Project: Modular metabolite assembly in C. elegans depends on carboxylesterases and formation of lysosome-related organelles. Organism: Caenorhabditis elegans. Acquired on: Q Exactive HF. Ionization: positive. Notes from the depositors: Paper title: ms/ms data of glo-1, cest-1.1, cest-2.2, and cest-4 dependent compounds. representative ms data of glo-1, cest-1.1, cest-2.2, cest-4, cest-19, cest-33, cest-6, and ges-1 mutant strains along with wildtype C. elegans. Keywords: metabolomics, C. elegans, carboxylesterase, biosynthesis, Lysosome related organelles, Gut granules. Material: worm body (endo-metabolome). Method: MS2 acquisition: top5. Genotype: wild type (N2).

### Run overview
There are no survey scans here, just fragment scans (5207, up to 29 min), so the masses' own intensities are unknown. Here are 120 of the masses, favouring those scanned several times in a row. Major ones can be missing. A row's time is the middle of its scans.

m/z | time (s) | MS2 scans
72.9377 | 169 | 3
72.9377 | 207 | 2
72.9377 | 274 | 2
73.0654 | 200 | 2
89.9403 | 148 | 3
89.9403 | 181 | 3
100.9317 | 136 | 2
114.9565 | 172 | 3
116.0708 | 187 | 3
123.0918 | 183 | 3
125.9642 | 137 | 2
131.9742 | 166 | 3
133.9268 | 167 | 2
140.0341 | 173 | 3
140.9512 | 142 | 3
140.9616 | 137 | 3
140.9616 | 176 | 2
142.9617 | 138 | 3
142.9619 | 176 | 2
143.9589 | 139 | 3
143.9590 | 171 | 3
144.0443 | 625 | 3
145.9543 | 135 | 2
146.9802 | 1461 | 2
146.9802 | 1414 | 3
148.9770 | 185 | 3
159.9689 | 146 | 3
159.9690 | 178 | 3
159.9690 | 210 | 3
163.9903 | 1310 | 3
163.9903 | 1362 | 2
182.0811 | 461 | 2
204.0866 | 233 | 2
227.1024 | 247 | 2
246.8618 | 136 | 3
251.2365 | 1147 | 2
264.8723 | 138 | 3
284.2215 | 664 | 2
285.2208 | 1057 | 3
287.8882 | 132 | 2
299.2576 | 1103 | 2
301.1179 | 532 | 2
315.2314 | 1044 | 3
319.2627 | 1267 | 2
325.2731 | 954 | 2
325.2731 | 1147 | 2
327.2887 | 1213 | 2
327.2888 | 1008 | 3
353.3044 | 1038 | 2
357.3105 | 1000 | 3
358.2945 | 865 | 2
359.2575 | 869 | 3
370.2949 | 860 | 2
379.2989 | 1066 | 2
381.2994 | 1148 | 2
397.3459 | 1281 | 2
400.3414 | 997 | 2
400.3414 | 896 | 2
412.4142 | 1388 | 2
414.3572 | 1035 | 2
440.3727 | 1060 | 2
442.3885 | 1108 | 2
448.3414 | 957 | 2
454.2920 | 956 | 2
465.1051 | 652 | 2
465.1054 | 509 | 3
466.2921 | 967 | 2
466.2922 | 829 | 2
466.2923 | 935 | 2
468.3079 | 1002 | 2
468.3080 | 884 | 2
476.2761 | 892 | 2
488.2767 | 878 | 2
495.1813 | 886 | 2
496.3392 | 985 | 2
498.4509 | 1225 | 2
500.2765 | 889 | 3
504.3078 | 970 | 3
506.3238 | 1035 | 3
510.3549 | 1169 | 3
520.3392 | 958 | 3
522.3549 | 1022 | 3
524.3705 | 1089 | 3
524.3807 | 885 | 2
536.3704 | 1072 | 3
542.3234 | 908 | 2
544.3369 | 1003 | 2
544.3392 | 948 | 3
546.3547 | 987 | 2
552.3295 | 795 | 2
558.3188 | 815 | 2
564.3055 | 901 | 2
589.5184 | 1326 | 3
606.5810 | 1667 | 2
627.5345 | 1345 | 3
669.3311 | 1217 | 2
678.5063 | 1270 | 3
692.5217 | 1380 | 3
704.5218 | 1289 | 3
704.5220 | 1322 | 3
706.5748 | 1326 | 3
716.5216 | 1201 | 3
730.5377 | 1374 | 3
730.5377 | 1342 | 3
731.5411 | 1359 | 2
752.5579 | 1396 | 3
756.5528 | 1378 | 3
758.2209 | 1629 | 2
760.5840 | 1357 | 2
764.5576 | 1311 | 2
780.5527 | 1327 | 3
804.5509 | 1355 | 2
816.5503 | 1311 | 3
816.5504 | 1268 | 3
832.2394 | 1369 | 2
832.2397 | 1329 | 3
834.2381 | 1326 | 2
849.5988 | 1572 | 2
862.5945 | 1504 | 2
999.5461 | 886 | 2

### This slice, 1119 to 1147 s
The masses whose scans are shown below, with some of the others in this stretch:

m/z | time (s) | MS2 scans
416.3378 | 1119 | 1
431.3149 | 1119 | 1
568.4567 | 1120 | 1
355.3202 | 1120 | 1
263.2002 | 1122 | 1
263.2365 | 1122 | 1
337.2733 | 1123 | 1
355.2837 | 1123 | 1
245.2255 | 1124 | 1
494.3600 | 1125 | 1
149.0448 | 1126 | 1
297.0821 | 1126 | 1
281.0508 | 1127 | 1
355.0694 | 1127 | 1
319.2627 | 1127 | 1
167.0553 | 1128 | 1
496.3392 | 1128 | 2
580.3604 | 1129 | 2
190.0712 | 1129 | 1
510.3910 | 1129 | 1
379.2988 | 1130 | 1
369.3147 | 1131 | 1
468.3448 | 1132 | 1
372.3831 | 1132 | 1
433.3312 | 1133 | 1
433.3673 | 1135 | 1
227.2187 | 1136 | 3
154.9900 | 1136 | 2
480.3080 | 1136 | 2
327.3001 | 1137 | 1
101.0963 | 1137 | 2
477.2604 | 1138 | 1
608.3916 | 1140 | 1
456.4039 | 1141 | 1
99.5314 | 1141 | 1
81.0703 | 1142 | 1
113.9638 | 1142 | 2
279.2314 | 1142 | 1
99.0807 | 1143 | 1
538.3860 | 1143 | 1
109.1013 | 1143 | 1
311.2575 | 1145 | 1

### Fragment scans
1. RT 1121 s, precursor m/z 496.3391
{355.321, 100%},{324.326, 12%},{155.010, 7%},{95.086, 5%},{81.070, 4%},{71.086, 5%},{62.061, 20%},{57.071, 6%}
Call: [M+H]+ of LPE 19:0, C24H50NO7P (rule-based lipid annotation).
Peaks: 57.071 C4H9+ | 62.061 C2H8NO+ | 71.086 C5H11+ | 81.070 C6H9+ | 95.086 C7H11+ | 155.010 C3H8O5P+

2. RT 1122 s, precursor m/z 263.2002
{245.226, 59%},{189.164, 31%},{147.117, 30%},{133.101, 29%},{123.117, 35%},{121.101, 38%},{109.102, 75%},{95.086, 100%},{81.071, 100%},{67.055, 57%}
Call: The ion is C17H27O2+. Class: Fatty Acyls.
Peaks: 67.055 C5H7+ | 81.071 C6H9+ | 95.086 C7H11+ | 109.102 C8H13+ | 121.101 C9H13+ | 123.117 C9H15+ | 133.101 C10H13+ | 147.117 C11H15+ | 189.164 C14H21+ (loss of C3H6O2)

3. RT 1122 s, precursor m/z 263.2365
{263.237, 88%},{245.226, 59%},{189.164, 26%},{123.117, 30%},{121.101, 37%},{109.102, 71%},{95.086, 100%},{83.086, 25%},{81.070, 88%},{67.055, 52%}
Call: The ion is C18H31O+. Class: Fatty Acyls.
Peaks: 67.055 C5H7+ | 81.070 C6H9+ | 83.086 C6H11+ | 95.086 C7H11+ | 109.102 C8H13+ | 121.101 C9H13+ | 123.117 C9H15+ | 189.164 C14H21+ (loss of C4H10O) | 245.226 C18H29+ (loss of H2O) | 263.237 C18H31O+ (precursor)

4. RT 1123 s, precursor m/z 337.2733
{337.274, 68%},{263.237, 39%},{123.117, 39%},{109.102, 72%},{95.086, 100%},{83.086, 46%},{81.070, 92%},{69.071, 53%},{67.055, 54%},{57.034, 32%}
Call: The ion is C21H37O3+.
Peaks: 57.034 C3H5O+ | 67.055 C5H7+ | 69.071 C5H9+ | 81.070 C6H9+ | 83.086 C6H11+ | 95.086 C7H11+ | 109.102 C8H13+ | 123.117 C9H15+ | 263.237 C18H31O+ (loss of C3H6O2) | 337.274 C21H37O3+ (precursor)

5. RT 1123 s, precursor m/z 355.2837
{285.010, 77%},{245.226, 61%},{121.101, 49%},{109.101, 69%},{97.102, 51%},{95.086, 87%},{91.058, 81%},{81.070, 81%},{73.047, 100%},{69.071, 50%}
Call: The ion is C21H39O4+.
Peaks: 69.071 C5H9+ | 81.070 C6H9+ | 95.086 C7H11+ | 97.102 C7H13+ | 109.101 C8H13+ | 121.101 C9H13+ | 245.226 C18H29+

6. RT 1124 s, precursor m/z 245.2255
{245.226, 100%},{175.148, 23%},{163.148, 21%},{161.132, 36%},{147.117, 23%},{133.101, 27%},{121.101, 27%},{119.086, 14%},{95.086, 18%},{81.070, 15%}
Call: The ion is C18H29+.
Peaks: 81.070 C6H9+ | 95.086 C7H11+ | 119.086 C9H11+ | 121.101 C9H13+ | 133.101 C10H13+ | 147.117 C11H15+ (loss of C7H14) | 161.132 C12H17+ (loss of C6H12) | 163.148 C12H19+ (loss of C6H10) | 175.148 C13H19+ (loss of C5H10) | 245.226 C18H29+ (precursor)

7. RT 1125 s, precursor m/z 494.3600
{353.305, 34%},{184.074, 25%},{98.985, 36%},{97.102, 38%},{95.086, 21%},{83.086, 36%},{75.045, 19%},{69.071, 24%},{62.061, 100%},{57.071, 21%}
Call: Tentatively the lipid LPE O-20:1 (C25H52NO6P, [M+H]+).
Peaks: 57.071 C4H9+ | 62.061 C2H8NO+ | 69.071 C5H9+ | 75.045 C3H7O2+ | 83.086 C6H11+ | 95.086 C7H11+ | 97.102 C7H13+ | 98.985 H4O4P+ | 184.074 C5H15NO4P+ | 353.305 C22H41O3+

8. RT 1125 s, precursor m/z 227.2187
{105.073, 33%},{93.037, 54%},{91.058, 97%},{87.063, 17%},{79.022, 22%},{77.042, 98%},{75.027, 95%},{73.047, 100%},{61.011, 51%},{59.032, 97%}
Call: No formula scored well. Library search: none.

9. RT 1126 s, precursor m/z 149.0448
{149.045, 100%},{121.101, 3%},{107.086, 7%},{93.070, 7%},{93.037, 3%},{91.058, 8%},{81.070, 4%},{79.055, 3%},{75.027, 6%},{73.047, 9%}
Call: Possibly a dimer of the ion at 75.027. Fragments with one fitting formula: 79.055 C6H7+. No formula scored well. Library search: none.

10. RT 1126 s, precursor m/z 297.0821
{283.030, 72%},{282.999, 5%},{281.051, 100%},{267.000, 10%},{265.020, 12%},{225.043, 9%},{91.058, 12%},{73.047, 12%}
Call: Reads as iron adduct ion (FeC10H25O4S+).

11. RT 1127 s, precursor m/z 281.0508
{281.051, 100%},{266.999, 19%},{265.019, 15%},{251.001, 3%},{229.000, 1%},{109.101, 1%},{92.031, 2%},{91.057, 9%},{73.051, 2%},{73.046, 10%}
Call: Likely siloxane background ion.

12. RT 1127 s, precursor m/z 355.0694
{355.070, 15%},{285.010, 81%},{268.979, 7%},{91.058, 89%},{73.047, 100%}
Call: Likely siloxane background ion.

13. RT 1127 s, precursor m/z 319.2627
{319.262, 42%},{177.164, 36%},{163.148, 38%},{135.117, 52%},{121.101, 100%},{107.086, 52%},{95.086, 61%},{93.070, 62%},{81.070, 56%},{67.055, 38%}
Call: Tentatively the lipid FA 20:3;O methyl ester (C21H36O3, [M+H-H2O]+).
Peaks: 67.055 C5H7+ | 81.070 C6H9+ | 93.070 C7H9+ | 95.086 C7H11+ | 107.086 C8H11+ | 121.101 C9H13+ | 135.117 C10H15+ | 163.148 C12H19+ | 177.164 C13H21+ | 319.262 C21H35O2+ (precursor)

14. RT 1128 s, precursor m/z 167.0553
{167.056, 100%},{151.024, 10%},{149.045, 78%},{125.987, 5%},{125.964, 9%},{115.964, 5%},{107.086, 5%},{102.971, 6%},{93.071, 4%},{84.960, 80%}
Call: Precursor loses H2O to 149.045. Fragments with one fitting formula: 149.045 C5H9O5+. No formula scored well. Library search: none.

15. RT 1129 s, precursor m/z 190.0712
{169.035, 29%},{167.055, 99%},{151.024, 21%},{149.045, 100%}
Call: Likely siloxane background ion.

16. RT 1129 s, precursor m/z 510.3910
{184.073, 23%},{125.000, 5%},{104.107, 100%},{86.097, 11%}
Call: [M+H]+ of LPC O-18:0, C26H56NO6P; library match, given at the level the spectrum supports. (ether lysophosphatidylcholine).
Peaks: 86.097 C5H12N+ | 104.107 C5H14NO+ | 125.000 C2H6O4P+ | 184.073 C5H15NO4P+

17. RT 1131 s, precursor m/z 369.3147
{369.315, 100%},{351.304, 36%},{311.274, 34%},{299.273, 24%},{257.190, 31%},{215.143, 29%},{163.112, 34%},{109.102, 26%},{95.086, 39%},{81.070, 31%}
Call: The ion is C26H41O+.
Peaks: 81.070 C6H9+ | 95.086 C7H11+ | 109.102 C8H13+ | 163.112 C11H15O+ | 215.143 C15H19O+ | 257.190 C18H25O+ | 311.274 C23H35+ (loss of C3H6O) | 369.315 C26H41O+ (precursor)

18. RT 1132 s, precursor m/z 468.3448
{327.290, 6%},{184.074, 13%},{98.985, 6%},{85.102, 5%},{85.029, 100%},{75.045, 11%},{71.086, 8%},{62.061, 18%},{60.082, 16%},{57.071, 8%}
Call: Tentatively the lipid LPE O-18:0 (C23H50NO6P, [M+H]+). A better scan would help confirm this.
Peaks: 57.071 C4H9+ | 60.082 C3H10N+ | 62.061 C2H8NO+ | 71.086 C5H11+ | 75.045 C3H7O2+ | 85.029 C4H5O2+ | 85.102 C6H13+ | 98.985 H4O4P+ | 184.074 C5H15NO4P+ | 327.290 C20H39O3+

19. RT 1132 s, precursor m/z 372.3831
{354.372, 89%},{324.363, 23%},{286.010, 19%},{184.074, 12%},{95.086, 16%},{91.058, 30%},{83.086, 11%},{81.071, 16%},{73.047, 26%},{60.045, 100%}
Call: C23H50NO2+; most likely C23H49NO2 as [M+H]+. No structure assigned.

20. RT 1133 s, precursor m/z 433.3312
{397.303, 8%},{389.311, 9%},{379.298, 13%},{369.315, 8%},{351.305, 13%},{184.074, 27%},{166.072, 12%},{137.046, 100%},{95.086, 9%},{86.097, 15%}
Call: Fragments with one fitting formula: 137.046 C5H5N4O+, 95.086 C7H11+, 86.097 C5H12N+. No formula scored well. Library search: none.

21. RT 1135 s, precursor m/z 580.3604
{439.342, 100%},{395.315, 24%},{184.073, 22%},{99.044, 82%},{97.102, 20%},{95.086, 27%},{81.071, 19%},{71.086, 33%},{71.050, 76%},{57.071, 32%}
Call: The ion is C28H55NO9P+. Class: Glycerophospholipids.
Peaks: 57.071 C4H9+ | 71.050 C4H7O+ | 71.086 C5H11+ | 81.071 C6H9+ | 95.086 C7H11+ | 97.102 C7H13+ | 99.044 C5H7O2+ | 184.073 C5H15NO4P+ | 439.342 C26H47O5+

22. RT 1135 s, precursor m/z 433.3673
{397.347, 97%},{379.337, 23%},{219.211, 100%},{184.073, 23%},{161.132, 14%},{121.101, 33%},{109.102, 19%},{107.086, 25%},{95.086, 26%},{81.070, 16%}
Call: The ion is C28H49O3+.
Peaks: 81.070 C6H9+ | 95.086 C7H11+ | 107.086 C8H11+ | 109.102 C8H13+ | 121.101 C9H13+ | 161.132 C12H17+ | 219.211 C16H27+ | 379.337 C28H43+ (loss of 3 H2O) | 397.347 C28H45O+ (loss of 2 H2O)

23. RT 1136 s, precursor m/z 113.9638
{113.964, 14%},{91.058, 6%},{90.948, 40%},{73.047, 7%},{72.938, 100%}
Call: Reads as iron adduct ion (FeC2H4NO+).

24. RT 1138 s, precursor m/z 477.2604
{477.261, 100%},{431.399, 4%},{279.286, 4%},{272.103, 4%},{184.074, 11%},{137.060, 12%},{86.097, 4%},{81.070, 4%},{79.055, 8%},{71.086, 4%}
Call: Fragments with one fitting formula: 86.097 C5H12N+, 81.070 C6H9+, 79.055 C6H7+. No formula scored well. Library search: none.

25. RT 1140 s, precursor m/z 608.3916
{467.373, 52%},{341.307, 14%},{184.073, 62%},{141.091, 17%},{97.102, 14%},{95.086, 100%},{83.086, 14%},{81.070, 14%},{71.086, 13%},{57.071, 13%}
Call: Best ion formula, uncertain: C30H59NO9P+. Class: Glycerophospholipids.
Peaks: 57.071 C4H9+ | 71.086 C5H11+ | 81.070 C6H9+ | 83.086 C6H11+ | 95.086 C7H11+ | 97.102 C7H13+ | 141.091 C8H13O2+ | 184.073 C5H15NO4P+ | 341.307 C21H41O3+ | 467.373 C28H51O5+

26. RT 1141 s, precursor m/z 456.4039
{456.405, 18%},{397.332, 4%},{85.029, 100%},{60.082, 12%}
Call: Lipid: CAR 20:0 (C27H53NO4, [M+H]+).
Peaks: 60.082 C3H10N+ | 85.029 C4H5O2+ | 397.332 C24H45O4+ (loss of C3H9N) | 456.405 C27H54NO4+ (precursor)

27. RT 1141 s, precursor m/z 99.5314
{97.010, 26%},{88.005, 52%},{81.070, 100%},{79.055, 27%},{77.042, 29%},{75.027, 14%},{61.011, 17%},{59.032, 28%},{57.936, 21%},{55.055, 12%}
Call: No formula scored well. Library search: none.

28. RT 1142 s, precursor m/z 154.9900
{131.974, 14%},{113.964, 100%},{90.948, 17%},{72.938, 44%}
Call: Likely inorganic or metal-containing ion.

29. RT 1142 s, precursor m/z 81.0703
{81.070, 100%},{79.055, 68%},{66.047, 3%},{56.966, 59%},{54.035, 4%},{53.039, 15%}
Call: Precursor loses C2H4 to 53.039. Fragments with one fitting formula: 79.055 C6H7+. No formula scored well. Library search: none.

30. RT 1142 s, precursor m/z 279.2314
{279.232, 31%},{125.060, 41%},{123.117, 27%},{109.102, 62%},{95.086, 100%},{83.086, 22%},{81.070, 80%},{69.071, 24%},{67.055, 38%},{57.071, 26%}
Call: The ion is C18H31O2+.
Peaks: 57.071 C4H9+ | 67.055 C5H7+ | 69.071 C5H9+ | 81.070 C6H9+ | 83.086 C6H11+ | 95.086 C7H11+ | 109.102 C8H13+ | 123.117 C9H15+ | 125.060 C7H9O2+ | 279.232 C18H31O2+ (precursor)

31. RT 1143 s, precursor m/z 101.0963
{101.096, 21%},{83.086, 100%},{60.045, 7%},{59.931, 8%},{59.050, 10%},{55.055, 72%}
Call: C6H13O+; most likely C6H12O as [M+H]+. No structure assigned.
Peaks: 55.055 C4H7+ (loss of C2H6O) | 59.050 C3H7O+ (loss of C3H6) | 83.086 C6H11+ (loss of H2O) | 101.096 C6H13O+ (precursor)

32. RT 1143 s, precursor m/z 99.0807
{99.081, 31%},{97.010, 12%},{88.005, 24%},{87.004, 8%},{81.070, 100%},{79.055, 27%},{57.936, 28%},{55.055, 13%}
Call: C6H11O+; most likely C6H10O as [M+H]+. No structure assigned.
Peaks: 55.055 C4H7+ (loss of C2H4O) | 81.070 C6H9+ (loss of H2O) | 99.081 C6H11O+ (precursor)
Candidates for C6H10O [M+H]+, with the chance of each: Cyclohexanone, O=C1CCCCC1, p=10% | other, p=90%

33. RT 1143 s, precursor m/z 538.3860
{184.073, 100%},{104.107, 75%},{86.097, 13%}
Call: Level 3: LPC 19:0 | C27H56NO7P | [M+H]+.
Peaks: 86.097 C5H12N+ | 104.107 C5H14NO+ | 184.073 C5H15NO4P+

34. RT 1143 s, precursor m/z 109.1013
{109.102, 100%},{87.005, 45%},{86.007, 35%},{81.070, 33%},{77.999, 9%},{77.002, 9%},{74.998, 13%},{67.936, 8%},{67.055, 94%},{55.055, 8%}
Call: Best ion formula, uncertain: C8H13+.
Peaks: 55.055 C4H7+ (loss of C4H6) | 67.055 C5H7+ (loss of C3H6) | 81.070 C6H9+ (loss of C2H4) | 109.102 C8H13+ (precursor)

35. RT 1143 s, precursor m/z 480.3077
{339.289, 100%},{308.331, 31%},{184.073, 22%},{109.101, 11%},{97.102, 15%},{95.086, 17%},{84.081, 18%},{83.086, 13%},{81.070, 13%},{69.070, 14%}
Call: The ion is C23H47NO7P+. Class: Glycerophospholipids.
Peaks: 69.070 C5H9+ | 81.070 C6H9+ | 83.086 C6H11+ | 84.081 C5H10N+ | 95.086 C7H11+ | 97.102 C7H13+ | 109.101 C8H13+ | 308.331 C21H42N+

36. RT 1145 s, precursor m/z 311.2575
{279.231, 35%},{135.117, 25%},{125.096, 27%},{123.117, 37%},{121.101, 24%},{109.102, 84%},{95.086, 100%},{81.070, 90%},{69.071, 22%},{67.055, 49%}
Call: The ion is C19H35O3+. Class: Fatty Acyls.
Peaks: 67.055 C5H7+ | 69.071 C5H9+ | 81.070 C6H9+ | 95.086 C7H11+ | 109.102 C8H13+ | 121.101 C9H13+ | 123.117 C9H15+ | 125.096 C8H13O+ | 135.117 C10H15+

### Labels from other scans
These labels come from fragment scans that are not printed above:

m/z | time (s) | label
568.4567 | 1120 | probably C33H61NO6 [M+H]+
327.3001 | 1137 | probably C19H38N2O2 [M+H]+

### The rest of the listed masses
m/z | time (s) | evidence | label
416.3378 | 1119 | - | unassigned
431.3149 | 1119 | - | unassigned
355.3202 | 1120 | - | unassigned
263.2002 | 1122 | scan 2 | C17H27O2+
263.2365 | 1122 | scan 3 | C18H31O+
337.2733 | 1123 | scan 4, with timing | probably [M+H]+ of the molecule that gives 319.2627 (tentatively FA 20:3;O methyl ester)
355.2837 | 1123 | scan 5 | C21H39O4+
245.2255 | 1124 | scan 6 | C18H29+
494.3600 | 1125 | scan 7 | tentatively LPE O-20:1, C25H52NO6P [M+H]+
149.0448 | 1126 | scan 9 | unassigned
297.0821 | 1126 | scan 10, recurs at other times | probably an iron adduct ion (perhaps background, or a peak's tail)
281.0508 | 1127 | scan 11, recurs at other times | probably a siloxane background ion (perhaps background, or a peak's tail)
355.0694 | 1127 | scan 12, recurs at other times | probably a siloxane background ion (perhaps background, or a peak's tail)
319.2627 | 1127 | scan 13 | tentatively FA 20:3;O methyl ester, C21H36O3 [M+H-H2O]+
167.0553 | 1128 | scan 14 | unassigned
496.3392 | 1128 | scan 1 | LPE 19:0, C24H50NO7P [M+H]+
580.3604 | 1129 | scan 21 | C28H55NO9P+
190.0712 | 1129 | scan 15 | probably a siloxane background ion
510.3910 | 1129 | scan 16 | putatively LPC O-18:0, C26H56NO6P [M+H]+
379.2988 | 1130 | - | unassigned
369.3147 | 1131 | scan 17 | C26H41O+
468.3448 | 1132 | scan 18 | tentatively LPE O-18:0, C23H50NO6P [M+H]+
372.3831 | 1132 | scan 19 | probably C23H49NO2 [M+H]+
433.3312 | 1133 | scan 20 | unassigned
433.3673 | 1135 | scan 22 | C28H49O3+
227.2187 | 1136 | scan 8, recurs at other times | unassigned (perhaps background, or a peak's tail)
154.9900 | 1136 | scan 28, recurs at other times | probably an inorganic or metal-containing ion (perhaps background, or a peak's tail)
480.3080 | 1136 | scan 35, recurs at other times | C23H47NO7P+ (perhaps background, or a peak's tail)
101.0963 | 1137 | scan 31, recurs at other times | probably C6H12O [M+H]+ (perhaps background, or a peak's tail)
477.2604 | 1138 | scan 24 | unassigned
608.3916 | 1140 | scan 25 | tentatively C30H59NO9P+
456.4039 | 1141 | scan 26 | CAR 20:0, C27H53NO4 [M+H]+
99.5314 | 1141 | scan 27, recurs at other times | unassigned (perhaps background, or a peak's tail)
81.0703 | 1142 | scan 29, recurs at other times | unassigned (perhaps background, or a peak's tail)
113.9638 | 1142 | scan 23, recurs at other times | probably an iron adduct ion (perhaps background, or a peak's tail)
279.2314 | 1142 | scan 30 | C18H31O2+
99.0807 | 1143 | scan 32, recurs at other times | probably C6H10O [M+H]+ (perhaps background, or a peak's tail)
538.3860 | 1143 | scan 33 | LPC 19:0, C27H56NO7P [M+H]+
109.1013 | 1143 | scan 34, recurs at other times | tentatively C8H13+ (perhaps background, or a peak's tail)
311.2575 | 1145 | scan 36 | C19H35O3+

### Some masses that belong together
- At 1127 s, 2 masses probably come from one molecule, tentatively FA 20:3;O methyl ester (C21H36O3): 319.2627 [M+H-H2O]+ and 337.2733 [M+H]+.